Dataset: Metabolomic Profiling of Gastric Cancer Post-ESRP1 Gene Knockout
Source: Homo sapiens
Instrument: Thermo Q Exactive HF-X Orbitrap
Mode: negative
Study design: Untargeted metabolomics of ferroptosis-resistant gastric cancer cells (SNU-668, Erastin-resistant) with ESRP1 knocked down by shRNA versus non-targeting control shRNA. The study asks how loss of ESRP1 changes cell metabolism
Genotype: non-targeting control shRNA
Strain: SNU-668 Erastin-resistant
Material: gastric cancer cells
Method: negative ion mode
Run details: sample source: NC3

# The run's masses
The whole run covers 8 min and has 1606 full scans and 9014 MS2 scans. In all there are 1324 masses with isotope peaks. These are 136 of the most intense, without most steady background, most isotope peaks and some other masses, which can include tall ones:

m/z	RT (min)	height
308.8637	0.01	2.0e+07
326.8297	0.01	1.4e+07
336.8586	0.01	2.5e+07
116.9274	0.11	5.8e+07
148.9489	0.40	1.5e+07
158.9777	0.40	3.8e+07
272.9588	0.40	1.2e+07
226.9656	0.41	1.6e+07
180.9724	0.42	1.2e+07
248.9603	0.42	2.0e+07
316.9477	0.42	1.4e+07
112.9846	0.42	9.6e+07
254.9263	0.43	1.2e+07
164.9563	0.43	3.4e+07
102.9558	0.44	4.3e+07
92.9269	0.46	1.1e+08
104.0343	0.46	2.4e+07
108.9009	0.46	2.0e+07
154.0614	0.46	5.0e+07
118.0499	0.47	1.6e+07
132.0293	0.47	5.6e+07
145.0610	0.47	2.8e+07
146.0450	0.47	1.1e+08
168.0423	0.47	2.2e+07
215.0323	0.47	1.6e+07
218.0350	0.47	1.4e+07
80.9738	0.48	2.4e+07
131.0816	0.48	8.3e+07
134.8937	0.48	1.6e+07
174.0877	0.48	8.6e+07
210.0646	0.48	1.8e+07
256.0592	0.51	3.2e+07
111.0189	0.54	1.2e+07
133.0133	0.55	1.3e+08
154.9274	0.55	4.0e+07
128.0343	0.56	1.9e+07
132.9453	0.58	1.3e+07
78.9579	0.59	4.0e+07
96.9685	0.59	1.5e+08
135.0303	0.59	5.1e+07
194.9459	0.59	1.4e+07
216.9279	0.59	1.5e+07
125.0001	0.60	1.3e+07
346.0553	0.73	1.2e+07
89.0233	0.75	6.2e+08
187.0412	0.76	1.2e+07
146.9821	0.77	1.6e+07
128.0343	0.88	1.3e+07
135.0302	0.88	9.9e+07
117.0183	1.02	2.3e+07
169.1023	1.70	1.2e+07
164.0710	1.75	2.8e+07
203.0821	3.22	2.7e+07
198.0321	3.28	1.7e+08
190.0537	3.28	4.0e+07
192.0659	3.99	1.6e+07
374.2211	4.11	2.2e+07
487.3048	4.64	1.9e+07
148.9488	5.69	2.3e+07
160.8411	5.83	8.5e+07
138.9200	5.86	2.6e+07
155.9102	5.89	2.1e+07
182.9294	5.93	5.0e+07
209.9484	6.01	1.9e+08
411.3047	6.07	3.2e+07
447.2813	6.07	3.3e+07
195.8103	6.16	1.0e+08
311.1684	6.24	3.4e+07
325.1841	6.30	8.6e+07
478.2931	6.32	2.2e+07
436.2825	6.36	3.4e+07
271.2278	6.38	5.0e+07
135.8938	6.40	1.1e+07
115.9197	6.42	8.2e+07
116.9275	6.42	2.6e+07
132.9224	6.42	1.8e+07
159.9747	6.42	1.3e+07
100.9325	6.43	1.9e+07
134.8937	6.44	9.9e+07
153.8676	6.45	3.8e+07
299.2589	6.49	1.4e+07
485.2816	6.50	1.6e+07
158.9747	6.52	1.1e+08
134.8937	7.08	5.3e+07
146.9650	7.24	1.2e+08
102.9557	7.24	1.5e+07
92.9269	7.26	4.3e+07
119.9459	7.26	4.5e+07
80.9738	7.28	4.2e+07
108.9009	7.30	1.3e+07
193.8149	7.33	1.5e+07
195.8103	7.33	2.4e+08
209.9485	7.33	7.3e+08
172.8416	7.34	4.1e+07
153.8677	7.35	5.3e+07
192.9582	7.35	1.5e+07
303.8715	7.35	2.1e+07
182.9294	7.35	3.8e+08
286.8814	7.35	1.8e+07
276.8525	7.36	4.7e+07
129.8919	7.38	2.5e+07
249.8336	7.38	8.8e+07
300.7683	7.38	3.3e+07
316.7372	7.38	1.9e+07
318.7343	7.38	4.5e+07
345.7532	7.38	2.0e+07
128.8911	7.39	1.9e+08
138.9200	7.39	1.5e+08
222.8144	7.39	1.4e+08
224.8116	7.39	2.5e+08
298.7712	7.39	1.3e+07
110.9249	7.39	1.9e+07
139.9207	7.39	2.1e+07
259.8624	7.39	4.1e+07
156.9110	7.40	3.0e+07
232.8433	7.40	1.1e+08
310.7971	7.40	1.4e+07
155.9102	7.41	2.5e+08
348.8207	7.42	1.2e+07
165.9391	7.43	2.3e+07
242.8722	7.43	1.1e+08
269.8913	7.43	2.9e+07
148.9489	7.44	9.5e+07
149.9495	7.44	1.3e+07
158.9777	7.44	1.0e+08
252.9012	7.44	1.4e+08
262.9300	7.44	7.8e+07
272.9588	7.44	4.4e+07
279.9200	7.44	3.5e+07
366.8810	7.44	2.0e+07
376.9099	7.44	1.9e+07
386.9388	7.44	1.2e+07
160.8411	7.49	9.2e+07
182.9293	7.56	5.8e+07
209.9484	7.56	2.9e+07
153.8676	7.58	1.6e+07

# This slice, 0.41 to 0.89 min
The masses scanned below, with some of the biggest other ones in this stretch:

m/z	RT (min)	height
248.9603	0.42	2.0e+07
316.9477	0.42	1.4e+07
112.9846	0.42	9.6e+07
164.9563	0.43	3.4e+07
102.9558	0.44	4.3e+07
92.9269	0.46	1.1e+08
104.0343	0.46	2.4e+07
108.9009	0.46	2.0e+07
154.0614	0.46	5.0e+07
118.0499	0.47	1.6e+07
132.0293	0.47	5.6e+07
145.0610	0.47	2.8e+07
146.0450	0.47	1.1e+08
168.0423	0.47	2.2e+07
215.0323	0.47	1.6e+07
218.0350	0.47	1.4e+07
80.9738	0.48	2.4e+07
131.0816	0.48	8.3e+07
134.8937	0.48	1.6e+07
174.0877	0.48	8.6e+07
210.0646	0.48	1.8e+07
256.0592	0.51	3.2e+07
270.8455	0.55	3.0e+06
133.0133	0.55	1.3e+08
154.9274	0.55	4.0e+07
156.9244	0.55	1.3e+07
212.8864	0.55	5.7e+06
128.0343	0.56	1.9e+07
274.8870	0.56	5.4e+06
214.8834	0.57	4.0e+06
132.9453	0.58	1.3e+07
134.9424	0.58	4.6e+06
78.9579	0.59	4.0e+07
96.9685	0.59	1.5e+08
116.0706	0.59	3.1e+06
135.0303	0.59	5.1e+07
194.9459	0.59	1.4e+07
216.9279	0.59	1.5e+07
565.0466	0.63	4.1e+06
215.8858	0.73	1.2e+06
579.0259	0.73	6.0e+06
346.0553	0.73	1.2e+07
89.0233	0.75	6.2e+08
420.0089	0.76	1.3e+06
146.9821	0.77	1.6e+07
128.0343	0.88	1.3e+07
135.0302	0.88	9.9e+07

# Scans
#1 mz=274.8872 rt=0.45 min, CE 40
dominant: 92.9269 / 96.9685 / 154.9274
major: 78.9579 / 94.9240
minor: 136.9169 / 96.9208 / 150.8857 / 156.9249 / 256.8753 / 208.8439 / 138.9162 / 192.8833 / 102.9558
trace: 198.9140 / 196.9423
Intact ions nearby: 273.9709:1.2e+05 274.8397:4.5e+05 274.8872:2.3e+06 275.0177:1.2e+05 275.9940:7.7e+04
Likely inorganic or metal-containing ion.

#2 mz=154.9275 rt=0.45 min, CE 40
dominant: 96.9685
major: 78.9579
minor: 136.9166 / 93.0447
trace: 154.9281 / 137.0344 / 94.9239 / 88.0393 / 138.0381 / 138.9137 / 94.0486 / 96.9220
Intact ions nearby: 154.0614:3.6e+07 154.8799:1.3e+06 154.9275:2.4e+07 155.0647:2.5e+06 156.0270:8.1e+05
Likely inorganic or metal-containing ion.

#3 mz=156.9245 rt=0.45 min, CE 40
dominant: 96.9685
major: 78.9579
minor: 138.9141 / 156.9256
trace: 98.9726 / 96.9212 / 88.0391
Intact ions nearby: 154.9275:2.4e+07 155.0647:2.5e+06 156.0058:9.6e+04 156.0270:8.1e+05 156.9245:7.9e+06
Likely inorganic or metal-containing ion.

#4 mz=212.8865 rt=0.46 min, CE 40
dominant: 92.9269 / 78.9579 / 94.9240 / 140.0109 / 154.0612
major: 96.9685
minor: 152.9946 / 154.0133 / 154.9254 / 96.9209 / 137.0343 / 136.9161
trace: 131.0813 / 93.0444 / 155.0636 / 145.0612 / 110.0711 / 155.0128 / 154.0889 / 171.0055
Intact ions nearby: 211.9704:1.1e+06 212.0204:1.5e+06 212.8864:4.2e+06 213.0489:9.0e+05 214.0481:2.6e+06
Likely inorganic or metal-containing ion. A better scan would help confirm this.

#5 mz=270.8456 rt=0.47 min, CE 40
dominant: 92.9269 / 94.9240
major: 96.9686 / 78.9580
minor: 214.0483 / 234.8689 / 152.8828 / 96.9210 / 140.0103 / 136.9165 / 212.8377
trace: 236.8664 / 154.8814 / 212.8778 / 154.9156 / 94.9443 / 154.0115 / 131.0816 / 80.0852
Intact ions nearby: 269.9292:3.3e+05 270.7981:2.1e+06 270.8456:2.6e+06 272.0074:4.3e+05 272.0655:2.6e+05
Likely inorganic or metal-containing ion.

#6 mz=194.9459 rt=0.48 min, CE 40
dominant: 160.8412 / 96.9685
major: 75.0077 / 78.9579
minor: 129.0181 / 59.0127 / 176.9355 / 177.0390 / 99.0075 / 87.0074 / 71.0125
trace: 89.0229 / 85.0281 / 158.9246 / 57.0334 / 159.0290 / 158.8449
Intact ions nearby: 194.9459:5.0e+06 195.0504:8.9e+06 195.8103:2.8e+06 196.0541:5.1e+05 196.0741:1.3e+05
Reads as salt cluster ion (C2H5O6PK-). The spectrum may be mixed.

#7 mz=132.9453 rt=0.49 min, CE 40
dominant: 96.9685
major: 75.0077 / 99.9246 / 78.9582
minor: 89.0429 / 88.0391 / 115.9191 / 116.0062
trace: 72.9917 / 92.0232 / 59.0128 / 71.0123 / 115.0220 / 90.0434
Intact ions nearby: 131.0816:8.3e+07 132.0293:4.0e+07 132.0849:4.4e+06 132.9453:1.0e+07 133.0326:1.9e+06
Neutral losses: HCl to 96.9685.

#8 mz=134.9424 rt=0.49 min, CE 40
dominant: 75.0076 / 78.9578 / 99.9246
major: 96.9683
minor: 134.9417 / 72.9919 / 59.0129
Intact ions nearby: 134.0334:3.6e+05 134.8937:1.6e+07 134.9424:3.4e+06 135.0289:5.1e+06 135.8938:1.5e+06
Likely inorganic or metal-containing ion. The spectrum may be mixed.

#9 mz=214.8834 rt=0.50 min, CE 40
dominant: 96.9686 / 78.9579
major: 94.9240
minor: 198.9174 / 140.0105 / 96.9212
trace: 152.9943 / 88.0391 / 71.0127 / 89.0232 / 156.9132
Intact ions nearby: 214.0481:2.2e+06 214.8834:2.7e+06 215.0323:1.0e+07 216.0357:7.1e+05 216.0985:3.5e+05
Likely inorganic or metal-containing ion. The spectrum may be mixed.

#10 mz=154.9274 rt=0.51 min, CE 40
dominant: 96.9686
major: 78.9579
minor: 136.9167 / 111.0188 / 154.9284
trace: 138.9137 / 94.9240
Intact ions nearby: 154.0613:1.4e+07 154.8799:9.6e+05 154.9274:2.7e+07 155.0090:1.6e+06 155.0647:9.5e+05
Likely inorganic or metal-containing ion.

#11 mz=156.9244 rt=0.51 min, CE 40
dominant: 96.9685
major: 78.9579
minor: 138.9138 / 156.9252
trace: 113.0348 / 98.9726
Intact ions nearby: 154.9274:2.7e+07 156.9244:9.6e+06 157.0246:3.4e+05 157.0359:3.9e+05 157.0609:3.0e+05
Likely inorganic or metal-containing ion.

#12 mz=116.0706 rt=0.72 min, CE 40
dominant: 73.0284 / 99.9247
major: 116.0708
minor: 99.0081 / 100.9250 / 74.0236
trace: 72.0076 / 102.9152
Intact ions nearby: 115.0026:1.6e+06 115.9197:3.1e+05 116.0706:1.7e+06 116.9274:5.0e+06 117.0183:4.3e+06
Ion C5H10NO2-, likely [M-H]- of C5H11NO2; structure open.

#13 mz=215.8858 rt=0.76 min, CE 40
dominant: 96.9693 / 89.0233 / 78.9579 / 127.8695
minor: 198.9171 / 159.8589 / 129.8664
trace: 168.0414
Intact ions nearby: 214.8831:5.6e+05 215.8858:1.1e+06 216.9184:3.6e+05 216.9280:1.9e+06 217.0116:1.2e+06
Likely inorganic or metal-containing ion.

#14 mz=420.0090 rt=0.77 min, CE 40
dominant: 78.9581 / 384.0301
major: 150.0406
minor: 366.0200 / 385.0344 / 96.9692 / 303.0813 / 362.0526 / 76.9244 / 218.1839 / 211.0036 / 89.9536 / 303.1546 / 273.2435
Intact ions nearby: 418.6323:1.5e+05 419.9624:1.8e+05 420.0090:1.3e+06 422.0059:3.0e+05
Candidate ion formulas, none certain: C14H15ClN3O6S2- 0.20. Neutral losses: HCl to 384.0301.

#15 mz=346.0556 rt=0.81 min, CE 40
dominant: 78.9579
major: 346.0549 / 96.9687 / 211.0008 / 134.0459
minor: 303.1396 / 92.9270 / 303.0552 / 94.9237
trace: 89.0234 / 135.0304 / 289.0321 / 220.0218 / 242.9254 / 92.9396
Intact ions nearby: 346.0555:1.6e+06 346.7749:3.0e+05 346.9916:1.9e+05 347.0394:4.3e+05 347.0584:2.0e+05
Ion formula C10H13N5O7P-; adduct and structure open.
Fragment ions:
- 78.9579: O3P-
- 89.0234: C3H5O3-
- 96.9687: H2O4P-
- 346.0549: C10H13N5O7P- (precursor)

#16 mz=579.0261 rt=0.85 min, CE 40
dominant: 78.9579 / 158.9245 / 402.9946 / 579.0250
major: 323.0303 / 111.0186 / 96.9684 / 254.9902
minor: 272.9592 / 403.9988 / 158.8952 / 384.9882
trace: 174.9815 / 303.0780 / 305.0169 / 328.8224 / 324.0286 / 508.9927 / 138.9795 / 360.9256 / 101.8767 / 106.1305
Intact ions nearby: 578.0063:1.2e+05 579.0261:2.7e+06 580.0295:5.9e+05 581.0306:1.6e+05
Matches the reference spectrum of Uridine 5'-diphosphoglucuronic acid. Formula C15H22N2O18P2, ion [M-H]-, structure O=C(O)C1OC(OP(=O)(O)OP(=O)(O)OCC2OC(n3ccc(O)nc3=O)C(O)C2O)C(O)C(O)C1O. A positional isomer or stereoisomer could give the same spectrum.
Fragment ions:
- 78.9579: O3P-
- 96.9684: H2O4P-
- 111.0186: C4H3N2O2-
- 138.9795: C2H4O5P-
- 254.9902: C6H8O9P-
- 323.0303: C14H12O7P-
- 402.9946: C14H13O10P2-
- 579.0250: C15H21N2O18P2- (precursor)

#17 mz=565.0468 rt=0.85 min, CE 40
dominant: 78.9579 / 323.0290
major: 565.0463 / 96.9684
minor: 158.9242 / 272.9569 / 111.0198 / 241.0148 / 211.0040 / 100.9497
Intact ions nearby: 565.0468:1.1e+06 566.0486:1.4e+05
[M-H]- of Uridine diphosphate glucose (C15H24N2O17P2); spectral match. O=c1ccn(C2OC(COP(=O)(O)OP(=O)(O)OC3OC(CO)C(O)C(O)C3O)C(O)C2O)c(=O)[nH]1 Isomers are not excluded.
Fragment ions:
- 78.9579: O3P-
- 96.9684: H2O4P-
- 111.0198: C4H3N2O2-
- 565.0463: C15H23N2O17P2- (precursor)

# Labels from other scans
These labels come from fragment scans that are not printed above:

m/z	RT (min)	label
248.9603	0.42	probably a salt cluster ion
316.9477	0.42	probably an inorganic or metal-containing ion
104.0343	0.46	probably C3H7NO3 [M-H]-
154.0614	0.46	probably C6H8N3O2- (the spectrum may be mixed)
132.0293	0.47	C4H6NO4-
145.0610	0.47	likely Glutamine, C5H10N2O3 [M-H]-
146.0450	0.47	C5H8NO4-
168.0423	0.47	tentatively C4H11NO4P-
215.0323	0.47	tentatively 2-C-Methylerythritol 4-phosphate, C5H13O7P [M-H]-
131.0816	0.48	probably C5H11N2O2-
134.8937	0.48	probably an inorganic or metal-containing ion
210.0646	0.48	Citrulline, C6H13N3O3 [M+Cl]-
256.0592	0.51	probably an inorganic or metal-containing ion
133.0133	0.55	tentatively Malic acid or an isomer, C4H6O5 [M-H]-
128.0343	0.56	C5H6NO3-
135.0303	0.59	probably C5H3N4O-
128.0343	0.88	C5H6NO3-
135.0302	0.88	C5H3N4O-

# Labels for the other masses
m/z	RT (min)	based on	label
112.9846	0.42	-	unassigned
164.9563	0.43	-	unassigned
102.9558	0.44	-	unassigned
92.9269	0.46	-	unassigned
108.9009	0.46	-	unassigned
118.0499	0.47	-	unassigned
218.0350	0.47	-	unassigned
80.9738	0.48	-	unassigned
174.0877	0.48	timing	probably [M-H]- of the molecule that gives 210.0646 (Citrulline)
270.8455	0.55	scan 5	probably an inorganic or metal-containing ion
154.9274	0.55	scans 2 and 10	probably an inorganic or metal-containing ion
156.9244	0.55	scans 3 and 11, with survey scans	probably an isotope peak of 154.9274
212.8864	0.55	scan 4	probably an inorganic or metal-containing ion
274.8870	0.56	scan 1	probably an inorganic or metal-containing ion
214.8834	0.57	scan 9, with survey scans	probably an isotope peak of 212.8864
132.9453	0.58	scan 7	unassigned
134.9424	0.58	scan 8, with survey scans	probably an isotope peak of 132.9453
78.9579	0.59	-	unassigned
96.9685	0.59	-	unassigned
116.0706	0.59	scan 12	probably C5H11NO2 [M-H]-
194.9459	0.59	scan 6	probably a salt cluster ion
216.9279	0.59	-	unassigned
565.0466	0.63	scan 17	putatively Uridine diphosphate glucose or an isomer, C15H24N2O17P2 [M-H]-
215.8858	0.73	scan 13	probably an inorganic or metal-containing ion
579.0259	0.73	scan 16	putatively Uridine 5'-diphosphoglucuronic acid or an isomer, C15H22N2O18P2 [M-H]-
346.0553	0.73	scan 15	C10H13N5O7P-
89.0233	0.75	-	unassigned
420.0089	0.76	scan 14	unassigned
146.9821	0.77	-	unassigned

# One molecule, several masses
- At 0.48 min, 2 masses probably come from one molecule, Citrulline (C6H13N3O3): 210.0646 [M+Cl]- and 174.0877 [M-H]-.